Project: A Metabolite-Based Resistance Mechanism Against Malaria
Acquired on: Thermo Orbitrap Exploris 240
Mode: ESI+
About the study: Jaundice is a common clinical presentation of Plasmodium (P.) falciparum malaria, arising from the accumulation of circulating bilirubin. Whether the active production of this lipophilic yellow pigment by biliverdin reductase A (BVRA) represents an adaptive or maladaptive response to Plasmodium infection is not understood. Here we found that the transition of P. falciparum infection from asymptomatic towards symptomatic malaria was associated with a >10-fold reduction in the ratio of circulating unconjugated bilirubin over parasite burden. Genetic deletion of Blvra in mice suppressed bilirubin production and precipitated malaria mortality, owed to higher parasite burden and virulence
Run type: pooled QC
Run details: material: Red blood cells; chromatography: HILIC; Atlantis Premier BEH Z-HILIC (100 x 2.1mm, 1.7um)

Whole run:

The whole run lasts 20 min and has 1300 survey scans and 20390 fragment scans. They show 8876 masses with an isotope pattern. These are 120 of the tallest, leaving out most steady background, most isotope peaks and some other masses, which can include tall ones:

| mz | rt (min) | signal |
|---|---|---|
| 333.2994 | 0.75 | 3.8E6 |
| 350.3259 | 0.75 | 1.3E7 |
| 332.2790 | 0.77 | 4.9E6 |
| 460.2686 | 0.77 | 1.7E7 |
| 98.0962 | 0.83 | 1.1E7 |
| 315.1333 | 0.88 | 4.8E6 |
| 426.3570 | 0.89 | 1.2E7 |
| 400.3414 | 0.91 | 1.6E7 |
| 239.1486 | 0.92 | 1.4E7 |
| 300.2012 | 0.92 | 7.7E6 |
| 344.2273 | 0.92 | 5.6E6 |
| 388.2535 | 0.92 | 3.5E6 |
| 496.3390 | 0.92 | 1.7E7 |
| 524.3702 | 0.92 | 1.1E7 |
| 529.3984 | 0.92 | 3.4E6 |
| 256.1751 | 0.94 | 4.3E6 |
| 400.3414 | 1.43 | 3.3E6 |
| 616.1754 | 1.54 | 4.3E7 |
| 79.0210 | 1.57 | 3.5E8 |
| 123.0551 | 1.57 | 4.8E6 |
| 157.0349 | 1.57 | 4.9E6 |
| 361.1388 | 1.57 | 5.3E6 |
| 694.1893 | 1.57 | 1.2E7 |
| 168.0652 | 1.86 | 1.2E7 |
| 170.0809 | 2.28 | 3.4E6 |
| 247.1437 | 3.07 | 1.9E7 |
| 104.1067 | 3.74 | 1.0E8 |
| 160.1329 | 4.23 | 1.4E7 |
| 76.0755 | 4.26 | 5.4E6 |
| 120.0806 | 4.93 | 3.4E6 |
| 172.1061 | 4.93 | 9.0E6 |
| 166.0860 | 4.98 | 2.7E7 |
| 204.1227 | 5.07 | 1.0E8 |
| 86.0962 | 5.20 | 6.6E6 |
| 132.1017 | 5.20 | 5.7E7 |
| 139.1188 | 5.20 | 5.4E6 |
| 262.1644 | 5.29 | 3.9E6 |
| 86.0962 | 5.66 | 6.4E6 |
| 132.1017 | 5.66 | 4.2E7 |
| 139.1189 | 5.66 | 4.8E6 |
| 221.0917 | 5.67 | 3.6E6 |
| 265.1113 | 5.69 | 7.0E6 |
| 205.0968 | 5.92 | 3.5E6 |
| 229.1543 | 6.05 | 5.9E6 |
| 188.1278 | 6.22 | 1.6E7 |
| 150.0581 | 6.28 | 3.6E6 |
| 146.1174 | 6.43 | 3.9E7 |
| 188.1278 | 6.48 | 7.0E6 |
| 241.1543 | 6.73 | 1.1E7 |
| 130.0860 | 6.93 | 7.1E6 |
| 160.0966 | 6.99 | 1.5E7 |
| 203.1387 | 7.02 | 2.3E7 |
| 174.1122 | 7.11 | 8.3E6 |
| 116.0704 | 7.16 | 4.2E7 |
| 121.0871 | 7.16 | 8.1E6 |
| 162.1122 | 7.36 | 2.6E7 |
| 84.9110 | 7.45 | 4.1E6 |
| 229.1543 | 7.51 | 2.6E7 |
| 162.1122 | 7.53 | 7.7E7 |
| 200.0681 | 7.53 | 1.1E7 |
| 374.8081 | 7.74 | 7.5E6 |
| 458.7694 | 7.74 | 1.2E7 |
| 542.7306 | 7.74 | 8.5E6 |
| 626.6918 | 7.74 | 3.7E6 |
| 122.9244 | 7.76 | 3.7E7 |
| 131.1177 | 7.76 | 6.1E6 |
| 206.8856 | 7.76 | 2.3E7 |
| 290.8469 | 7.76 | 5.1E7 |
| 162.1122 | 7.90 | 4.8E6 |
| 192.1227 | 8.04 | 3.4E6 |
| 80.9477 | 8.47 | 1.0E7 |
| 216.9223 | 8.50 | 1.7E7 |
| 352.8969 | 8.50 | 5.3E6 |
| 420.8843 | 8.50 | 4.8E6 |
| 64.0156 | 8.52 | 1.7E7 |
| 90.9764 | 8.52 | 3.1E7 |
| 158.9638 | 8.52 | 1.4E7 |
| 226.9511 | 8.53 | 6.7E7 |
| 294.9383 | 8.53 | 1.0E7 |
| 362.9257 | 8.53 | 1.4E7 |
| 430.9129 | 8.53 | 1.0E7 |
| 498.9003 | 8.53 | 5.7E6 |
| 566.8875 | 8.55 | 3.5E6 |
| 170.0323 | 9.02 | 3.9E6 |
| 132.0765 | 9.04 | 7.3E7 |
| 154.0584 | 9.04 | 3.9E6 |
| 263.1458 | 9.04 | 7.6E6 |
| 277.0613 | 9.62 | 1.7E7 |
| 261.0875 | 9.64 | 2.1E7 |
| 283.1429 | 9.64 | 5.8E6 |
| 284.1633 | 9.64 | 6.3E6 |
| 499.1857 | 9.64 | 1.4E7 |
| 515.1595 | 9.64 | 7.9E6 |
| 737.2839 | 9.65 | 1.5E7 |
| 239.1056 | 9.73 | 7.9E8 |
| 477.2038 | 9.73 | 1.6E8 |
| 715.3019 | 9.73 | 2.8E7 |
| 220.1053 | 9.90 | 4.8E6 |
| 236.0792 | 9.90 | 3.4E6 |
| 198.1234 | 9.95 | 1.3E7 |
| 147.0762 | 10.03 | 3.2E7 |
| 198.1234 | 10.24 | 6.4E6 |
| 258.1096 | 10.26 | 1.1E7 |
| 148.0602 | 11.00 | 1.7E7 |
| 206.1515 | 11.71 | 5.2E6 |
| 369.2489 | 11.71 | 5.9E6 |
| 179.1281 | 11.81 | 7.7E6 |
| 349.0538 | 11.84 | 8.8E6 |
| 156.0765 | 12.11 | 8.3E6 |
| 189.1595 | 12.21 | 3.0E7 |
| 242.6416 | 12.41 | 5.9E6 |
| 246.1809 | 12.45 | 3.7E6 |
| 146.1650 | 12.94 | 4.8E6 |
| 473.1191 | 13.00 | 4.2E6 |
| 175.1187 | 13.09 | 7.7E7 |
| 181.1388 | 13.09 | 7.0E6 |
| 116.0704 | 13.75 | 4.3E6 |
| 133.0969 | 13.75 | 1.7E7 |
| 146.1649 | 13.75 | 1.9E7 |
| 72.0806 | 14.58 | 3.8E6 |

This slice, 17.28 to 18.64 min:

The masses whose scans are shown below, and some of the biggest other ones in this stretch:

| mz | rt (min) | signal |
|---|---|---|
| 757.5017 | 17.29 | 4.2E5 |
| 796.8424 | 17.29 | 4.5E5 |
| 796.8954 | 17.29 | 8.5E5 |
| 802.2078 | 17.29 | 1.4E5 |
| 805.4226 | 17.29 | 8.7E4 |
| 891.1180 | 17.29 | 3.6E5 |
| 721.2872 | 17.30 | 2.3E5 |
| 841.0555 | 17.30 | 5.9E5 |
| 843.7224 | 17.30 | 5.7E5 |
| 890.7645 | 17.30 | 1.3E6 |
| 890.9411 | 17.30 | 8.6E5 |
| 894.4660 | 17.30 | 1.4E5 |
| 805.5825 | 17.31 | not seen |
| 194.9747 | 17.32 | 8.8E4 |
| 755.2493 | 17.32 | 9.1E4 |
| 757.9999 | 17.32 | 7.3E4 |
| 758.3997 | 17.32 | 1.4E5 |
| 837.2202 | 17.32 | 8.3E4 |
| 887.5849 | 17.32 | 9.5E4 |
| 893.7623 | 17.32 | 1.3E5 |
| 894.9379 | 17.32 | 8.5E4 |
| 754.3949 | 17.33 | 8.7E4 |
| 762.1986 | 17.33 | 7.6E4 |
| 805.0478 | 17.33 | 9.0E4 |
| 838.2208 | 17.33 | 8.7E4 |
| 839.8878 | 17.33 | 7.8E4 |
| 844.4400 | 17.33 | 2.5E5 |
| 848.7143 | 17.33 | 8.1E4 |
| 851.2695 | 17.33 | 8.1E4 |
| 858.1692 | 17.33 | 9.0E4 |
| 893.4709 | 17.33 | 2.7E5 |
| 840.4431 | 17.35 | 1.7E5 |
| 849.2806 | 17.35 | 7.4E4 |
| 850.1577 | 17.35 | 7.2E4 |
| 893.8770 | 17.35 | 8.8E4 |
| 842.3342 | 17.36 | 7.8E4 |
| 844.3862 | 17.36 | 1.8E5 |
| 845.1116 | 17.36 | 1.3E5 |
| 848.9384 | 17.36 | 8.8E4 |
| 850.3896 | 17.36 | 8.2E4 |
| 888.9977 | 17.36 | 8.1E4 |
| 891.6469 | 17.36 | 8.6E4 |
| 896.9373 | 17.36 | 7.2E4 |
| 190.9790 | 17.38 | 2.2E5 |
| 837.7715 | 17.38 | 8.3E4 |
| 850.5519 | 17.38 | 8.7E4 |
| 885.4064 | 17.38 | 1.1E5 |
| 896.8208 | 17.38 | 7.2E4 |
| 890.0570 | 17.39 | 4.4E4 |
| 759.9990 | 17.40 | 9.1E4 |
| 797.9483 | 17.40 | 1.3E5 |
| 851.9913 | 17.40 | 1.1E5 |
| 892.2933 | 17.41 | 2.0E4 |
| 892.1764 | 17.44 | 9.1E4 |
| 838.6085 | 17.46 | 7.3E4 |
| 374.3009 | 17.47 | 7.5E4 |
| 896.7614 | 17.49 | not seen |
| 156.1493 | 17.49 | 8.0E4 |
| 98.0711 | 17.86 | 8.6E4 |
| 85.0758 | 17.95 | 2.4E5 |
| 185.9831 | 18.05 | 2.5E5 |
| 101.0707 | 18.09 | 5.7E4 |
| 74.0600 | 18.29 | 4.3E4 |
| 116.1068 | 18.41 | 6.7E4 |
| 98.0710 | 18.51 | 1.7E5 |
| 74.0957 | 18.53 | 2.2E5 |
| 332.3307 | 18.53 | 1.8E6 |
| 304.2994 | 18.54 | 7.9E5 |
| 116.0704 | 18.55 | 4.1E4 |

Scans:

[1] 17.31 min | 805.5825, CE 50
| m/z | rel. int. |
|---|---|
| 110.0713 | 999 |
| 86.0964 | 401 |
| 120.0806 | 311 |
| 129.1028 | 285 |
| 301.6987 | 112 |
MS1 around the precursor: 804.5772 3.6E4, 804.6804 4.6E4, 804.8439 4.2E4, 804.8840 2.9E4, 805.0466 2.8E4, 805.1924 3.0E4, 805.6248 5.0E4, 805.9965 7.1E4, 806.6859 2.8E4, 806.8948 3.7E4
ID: Small ions: 120.0806 C8H10N+, 110.0713 C5H8N3+, 86.0964 C5H12N+. No formula scored well. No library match.

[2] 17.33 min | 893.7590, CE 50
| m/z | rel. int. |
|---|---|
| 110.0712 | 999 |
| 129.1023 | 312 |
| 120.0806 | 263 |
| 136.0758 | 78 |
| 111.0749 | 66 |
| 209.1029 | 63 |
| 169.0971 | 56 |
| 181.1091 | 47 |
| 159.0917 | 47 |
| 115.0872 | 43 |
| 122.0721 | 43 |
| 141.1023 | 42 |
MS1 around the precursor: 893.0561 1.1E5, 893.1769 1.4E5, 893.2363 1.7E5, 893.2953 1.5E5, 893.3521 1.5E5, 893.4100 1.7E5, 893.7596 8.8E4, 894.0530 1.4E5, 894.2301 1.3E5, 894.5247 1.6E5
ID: Small ions: 169.0971 C8H13N2O2+, 136.0758 C8H10NO+, 129.1023 C6H13N2O+, 120.0806 C8H10N+, 110.0712 C5H8N3+. No formula scored well. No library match. The spectrum may be mixed.

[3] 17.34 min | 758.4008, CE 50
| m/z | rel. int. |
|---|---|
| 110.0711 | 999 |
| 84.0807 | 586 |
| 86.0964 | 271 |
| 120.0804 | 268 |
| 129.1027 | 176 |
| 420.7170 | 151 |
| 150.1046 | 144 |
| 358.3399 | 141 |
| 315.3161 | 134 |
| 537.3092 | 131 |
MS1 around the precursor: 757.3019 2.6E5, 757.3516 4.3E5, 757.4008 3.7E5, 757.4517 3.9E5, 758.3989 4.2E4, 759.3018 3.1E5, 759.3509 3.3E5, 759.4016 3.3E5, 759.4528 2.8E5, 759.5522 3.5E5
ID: Small ions: 120.0804 C8H10N+, 110.0711 C5H8N3+, 86.0964 C5H12N+, 84.0807 C5H10N+. No formula scored well. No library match. The spectrum may be mixed.

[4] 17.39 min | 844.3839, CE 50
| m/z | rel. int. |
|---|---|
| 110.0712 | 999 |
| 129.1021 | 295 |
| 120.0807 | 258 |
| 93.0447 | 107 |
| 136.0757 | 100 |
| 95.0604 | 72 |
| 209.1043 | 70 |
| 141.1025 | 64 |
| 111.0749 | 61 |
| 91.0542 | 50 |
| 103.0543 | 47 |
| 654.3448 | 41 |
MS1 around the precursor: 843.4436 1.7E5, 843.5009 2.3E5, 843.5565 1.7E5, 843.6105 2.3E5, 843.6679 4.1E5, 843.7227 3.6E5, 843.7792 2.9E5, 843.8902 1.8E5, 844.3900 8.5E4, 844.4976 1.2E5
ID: Small ions: 141.1025 C7H13N2O+, 136.0757 C8H10NO+, 129.1021 C6H13N2O+, 120.0807 C8H10N+, 110.0712 C5H8N3+, 95.0604 C5H7N2+, 93.0447 C5H5N2+, 91.0542 C7H7+. No formula scored well. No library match. The spectrum may be mixed.

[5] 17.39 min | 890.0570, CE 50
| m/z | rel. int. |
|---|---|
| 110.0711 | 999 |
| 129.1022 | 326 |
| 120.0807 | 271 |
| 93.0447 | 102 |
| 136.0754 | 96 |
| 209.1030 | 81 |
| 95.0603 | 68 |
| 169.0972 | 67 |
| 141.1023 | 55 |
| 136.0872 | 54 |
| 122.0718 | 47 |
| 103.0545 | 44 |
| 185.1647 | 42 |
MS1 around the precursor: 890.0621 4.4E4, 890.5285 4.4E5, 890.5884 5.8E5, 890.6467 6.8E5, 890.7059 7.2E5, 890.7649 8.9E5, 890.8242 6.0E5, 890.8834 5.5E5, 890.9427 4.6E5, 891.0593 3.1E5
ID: Small ions: 169.0972 C8H13N2O2+, 141.1023 C7H13N2O+, 136.0872 C7H10N3+, 136.0754 C8H10NO+, 129.1022 C6H13N2O+, 120.0807 C8H10N+, 110.0711 C5H8N3+, 95.0603 C5H7N2+, 93.0447 C5H5N2+. No formula scored well. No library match. The spectrum may be mixed.

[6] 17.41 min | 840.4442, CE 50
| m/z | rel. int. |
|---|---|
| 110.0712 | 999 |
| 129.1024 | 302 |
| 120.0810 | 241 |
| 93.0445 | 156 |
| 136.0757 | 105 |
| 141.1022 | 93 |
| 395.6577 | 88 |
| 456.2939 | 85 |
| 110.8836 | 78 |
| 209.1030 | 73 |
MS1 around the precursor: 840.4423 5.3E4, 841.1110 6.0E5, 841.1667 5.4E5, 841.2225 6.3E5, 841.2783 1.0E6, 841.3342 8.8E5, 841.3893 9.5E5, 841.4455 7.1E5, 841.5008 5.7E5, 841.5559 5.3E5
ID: Small ions: 141.1022 C7H13N2O+, 136.0757 C8H10NO+, 129.1024 C6H13N2O+, 120.0810 C8H10N+, 110.0712 C5H8N3+, 93.0445 C5H5N2+. No formula scored well. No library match. The spectrum may be mixed.

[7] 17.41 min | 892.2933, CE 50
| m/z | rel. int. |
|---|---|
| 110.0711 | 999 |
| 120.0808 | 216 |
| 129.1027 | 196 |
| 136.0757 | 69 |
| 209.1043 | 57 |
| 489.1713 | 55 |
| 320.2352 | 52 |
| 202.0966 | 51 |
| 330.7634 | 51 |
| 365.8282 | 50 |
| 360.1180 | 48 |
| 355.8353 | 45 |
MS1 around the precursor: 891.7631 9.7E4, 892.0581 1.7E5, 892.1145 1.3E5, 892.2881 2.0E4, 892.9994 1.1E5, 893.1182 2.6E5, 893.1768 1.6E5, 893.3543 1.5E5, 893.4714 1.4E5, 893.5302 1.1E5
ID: Small ions: 136.0757 C8H10NO+, 120.0808 C8H10N+, 110.0711 C5H8N3+. No formula scored well. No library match. The spectrum may be mixed.

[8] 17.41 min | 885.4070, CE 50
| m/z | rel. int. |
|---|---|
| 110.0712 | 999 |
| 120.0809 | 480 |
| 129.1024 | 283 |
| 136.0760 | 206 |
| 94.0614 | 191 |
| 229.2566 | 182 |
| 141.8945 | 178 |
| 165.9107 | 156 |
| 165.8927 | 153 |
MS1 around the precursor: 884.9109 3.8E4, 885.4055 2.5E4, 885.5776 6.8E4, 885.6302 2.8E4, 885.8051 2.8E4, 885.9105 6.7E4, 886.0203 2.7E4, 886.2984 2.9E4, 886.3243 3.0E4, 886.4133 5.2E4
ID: Small ions: 136.0760 C8H10NO+, 129.1024 C6H13N2O+, 120.0809 C8H10N+, 110.0712 C5H8N3+. No formula scored well. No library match. The spectrum may be mixed.

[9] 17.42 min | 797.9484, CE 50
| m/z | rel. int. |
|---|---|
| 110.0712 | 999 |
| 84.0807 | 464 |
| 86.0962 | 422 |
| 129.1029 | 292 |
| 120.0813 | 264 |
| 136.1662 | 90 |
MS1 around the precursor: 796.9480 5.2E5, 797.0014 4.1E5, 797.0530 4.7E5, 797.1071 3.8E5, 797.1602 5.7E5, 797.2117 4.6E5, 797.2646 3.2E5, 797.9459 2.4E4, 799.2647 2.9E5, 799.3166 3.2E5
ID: Small ions: 110.0712 C5H8N3+, 86.0962 C5H12N+, 84.0807 C5H10N+. No formula scored well. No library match. The spectrum may be mixed.

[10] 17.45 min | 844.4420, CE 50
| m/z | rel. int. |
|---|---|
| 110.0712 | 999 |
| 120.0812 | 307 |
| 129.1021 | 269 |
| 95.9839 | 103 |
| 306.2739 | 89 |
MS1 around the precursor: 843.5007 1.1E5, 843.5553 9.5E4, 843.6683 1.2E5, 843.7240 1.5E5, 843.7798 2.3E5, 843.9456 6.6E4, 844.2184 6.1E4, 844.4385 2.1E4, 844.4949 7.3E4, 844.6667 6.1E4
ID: Tentative composition C37H58N13O10+. The spectrum may be mixed.
Assigned peaks:
- m/z 95.9839 C4O3+•
- m/z 110.0712 C5H8N3+
- m/z 120.0812 C8H10N+
- m/z 129.1021 C6H13N2O+

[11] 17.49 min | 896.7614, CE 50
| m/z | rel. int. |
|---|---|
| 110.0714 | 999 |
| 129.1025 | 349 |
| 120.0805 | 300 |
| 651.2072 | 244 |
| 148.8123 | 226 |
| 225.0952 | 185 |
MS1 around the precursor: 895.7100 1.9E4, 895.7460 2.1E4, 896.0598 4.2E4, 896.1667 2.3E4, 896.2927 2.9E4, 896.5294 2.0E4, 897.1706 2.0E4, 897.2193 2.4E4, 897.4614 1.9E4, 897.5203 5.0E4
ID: Small ions: 129.1025 C6H13N2O+, 120.0805 C8H10N+, 110.0714 C5H8N3+. No formula scored well. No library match.

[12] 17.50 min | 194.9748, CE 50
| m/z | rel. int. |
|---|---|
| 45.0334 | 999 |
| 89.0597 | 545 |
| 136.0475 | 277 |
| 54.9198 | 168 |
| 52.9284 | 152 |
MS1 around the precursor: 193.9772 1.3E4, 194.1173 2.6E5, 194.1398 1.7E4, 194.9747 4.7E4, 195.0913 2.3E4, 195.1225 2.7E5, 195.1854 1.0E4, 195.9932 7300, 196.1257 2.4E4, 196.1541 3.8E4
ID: No formula scored well. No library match. The spectrum may be mixed.

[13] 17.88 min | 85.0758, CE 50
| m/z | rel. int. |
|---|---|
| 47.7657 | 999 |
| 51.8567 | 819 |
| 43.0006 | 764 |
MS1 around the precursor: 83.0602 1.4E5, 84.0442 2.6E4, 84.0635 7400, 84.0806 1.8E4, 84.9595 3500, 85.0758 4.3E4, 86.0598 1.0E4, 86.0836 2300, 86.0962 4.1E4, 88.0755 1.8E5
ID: The ion is C4H9N2+. A better scan would help confirm this. Much of the strong signal is not assigned to this ion.

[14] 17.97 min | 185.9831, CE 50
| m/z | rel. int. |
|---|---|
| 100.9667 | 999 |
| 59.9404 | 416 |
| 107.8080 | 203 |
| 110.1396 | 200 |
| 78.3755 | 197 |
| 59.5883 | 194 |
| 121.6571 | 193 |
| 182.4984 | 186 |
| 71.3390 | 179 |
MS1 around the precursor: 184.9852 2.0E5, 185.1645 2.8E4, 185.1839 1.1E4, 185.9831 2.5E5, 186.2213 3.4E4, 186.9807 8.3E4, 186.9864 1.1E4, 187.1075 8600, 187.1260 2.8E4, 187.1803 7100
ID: Reads as inorganic or metal-containing ion. A better scan would help confirm this.

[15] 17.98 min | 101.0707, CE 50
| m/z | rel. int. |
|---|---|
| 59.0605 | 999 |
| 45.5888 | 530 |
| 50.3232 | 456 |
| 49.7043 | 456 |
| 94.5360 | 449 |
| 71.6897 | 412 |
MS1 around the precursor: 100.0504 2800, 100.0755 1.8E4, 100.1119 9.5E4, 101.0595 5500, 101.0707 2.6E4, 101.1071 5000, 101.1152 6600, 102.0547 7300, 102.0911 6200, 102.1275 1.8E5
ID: The ion is C4H9N2O+. A better scan would help confirm this. Much of the strong signal is not assigned to this ion.

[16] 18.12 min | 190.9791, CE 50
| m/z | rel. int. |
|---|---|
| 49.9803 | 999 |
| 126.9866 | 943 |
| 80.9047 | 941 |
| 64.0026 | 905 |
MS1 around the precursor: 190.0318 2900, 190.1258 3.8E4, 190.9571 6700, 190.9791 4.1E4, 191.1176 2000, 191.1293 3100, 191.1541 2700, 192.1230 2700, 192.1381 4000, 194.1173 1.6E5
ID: Reads as inorganic or metal-containing ion.

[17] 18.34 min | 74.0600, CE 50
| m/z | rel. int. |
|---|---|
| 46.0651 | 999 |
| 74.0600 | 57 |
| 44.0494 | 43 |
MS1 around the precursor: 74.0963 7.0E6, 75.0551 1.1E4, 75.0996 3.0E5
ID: C3H8NO+; most likely C3H7NO as [M+H]+. No structure assigned. The spectrum may be mixed.
Structure candidates for C3H7NO [M+H]+, most likely first:
- Dimethylformamide, CN(C)C=O, p=0.41
- N-Methylacetamide, CNC(C)=O, p=0.03
- something else, p=0.56
Assigned peaks:
- m/z 44.0494 C2H6N+ loss of CH2O
- m/z 46.0651 C2H8N+ loss of CO
- m/z 74.0600 C3H8NO+ (precursor)

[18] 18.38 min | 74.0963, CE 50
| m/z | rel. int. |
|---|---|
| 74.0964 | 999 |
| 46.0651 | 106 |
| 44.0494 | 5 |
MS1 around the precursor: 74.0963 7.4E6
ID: The ion is C4H12N+.
Assigned peaks:
- m/z 44.0494 C2H6N+ loss of C2H6
- m/z 46.0651 C2H8N+ loss of C2H4
- m/z 74.0964 C4H12N+ (precursor)

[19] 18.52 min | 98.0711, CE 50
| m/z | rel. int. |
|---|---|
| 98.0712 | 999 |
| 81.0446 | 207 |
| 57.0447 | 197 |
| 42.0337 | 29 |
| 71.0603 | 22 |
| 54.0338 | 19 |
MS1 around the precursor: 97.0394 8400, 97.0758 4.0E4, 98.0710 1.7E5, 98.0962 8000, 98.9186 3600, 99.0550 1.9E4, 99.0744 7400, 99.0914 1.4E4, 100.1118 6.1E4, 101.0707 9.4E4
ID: The ion is C4H8N3+.
Assigned peaks:
- m/z 42.0337 C2H4N+ loss of C2H4N2
- m/z 54.0338 C3H4N+ loss of CH4N2
- m/z 57.0447 C2H5N2+ loss of C2H3N
- m/z 71.0603 C3H7N2+ loss of HCN
- m/z 81.0446 C4H5N2+ loss of NH3
- m/z 98.0712 C4H8N3+ (precursor)

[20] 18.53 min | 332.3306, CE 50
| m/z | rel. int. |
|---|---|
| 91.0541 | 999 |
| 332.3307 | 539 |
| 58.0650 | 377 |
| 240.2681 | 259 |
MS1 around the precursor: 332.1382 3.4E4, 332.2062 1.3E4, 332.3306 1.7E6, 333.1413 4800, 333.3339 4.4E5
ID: The ion is C23H42N+. Class: Benzene and substituted derivatives.
Assigned peaks:
- m/z 58.0650 C3H8N+
- m/z 91.0541 C7H7+
- m/z 240.2681 C16H34N+ loss of C7H8
- m/z 332.3307 C23H42N+ (precursor)

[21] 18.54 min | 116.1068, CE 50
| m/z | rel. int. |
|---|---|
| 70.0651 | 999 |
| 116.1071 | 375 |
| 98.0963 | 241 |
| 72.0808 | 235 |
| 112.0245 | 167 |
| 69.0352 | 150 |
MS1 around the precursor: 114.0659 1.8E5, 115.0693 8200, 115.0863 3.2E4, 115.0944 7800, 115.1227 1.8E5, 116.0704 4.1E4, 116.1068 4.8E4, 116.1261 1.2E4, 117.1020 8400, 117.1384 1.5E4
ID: The ion is C6H14NO+.
Assigned peaks:
- m/z 70.0651 C4H8N+ loss of C2H6O
- m/z 72.0808 C4H10N+ loss of C2H4O
- m/z 98.0963 C6H12N+ loss of H2O
- m/z 116.1071 C6H14NO+ (precursor)

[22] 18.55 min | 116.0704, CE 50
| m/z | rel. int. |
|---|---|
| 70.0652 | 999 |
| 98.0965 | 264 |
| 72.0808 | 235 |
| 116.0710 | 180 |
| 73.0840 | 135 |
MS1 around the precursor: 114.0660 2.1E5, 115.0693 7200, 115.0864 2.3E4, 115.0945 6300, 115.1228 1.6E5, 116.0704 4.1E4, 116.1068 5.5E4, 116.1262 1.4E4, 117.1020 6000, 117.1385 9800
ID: [M+H]+ of C5H9NO2: Proline, O=C(O)C1CCCN1.
Structure candidates for C5H9NO2 [M+H]+, most likely first:
- Proline, O=C(O)C1CCCN1, p=0.93
- something else, p=0.07
Assigned peaks:
- m/z 70.0652 C4H8N+ pyrrolinium (proline/pyrrolidine immonium)
- m/z 72.0808 C4H10N+ loss of CO2
- m/z 116.0710 C5H10NO2+ (precursor)

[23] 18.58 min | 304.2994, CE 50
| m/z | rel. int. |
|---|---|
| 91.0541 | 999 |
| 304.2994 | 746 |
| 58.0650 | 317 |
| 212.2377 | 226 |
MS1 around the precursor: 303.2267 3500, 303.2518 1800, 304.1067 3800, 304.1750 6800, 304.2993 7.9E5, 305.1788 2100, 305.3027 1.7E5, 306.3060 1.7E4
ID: Benzododecinium, CCCCCCCCCCCC[N+](C)(C)Cc1ccccc1 or a close isomer (C21H38N, [M]+). Class: Benzene and substituted derivatives.
Assigned peaks:
- m/z 58.0650 C3H8N+
- m/z 91.0541 C7H7+
- m/z 212.2377 C14H30N+ loss of C7H8
- m/z 304.2994 C21H38N+ (precursor)

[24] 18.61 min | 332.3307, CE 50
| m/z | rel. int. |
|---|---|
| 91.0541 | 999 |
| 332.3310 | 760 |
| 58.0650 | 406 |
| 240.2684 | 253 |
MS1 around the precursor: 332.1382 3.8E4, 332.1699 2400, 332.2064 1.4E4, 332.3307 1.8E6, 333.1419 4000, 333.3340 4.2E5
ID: The ion is C23H42N+. Class: Benzene and substituted derivatives.
Assigned peaks:
- m/z 58.0650 C3H8N+
- m/z 91.0541 C7H7+
- m/z 240.2684 C16H34N+ loss of C7H8
- m/z 332.3310 C23H42N+ (precursor)

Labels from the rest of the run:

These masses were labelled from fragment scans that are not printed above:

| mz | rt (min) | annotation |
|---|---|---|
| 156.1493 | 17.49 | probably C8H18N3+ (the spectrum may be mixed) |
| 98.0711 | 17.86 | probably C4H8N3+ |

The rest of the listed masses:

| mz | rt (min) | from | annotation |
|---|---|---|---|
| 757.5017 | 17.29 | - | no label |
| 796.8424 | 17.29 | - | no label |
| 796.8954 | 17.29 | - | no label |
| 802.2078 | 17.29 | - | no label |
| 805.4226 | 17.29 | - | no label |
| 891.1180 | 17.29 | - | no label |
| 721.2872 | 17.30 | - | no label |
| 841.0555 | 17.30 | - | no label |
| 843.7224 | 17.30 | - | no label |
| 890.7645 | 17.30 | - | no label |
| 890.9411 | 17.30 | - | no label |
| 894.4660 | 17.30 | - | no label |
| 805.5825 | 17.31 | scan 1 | no label |
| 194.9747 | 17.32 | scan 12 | no label |
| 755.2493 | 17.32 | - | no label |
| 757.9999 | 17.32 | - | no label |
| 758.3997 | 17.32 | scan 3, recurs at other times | no label (perhaps background, or a peak's tail) |
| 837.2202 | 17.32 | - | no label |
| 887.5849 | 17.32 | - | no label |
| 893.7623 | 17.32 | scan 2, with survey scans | probably an isotope peak of 890.7645 |
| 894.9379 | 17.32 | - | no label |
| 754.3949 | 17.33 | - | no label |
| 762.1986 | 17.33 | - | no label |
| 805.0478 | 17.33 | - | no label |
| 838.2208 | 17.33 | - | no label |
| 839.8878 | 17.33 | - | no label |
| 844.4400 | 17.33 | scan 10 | tentatively C37H58N13O10+ (the spectrum may be mixed) |
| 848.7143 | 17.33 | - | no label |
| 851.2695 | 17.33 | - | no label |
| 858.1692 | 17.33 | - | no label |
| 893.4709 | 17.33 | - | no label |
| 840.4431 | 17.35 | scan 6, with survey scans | probably an isotope peak of 840.1104 |
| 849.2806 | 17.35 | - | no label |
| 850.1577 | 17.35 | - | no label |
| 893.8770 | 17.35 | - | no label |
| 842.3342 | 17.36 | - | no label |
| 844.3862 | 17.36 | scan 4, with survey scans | probably an isotope peak of 841.3893 |
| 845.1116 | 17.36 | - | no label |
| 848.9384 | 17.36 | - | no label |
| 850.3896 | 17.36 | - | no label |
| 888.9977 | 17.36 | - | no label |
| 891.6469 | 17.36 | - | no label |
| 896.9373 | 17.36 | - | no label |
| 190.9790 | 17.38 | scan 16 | probably an inorganic or metal-containing ion |
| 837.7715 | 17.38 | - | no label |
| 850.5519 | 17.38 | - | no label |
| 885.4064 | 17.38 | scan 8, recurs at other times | no label (perhaps background, or a peak's tail) |
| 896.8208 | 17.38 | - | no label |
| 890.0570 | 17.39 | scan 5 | no label |
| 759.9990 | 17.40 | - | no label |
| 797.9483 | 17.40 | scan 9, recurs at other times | no label (perhaps background, or a peak's tail) |
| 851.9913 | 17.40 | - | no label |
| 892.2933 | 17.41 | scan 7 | no label |
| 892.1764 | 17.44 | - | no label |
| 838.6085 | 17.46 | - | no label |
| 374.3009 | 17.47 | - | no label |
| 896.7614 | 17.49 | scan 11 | no label |
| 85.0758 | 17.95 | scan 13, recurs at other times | probably C4H9N2+ (the spectrum may be mixed) (perhaps background, or a peak's tail) |
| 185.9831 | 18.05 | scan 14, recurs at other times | probably an inorganic or metal-containing ion (perhaps background, or a peak's tail) |
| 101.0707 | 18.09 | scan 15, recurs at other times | probably C4H9N2O+ (the spectrum may be mixed) (perhaps background, or a peak's tail) |
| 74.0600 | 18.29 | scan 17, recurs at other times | probably C3H7NO [M+H]+ (the spectrum may be mixed) (perhaps background, or a peak's tail) |
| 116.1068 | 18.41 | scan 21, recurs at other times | C6H14NO+ (perhaps background, or a peak's tail) |
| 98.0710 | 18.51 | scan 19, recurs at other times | C4H8N3+ (perhaps background, or a peak's tail) |
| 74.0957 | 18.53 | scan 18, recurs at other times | C4H12N+ (perhaps background, or a peak's tail) |
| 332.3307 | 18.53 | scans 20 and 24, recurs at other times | C23H42N+ (perhaps background, or a peak's tail) |
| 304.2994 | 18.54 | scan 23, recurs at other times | Benzododecinium or an isomer, C21H38N [M]+, usually a lab contaminant (perhaps background, or a peak's tail) |
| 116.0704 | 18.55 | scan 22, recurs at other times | Proline, C5H9NO2 [M+H]+ (perhaps background, or a peak's tail) |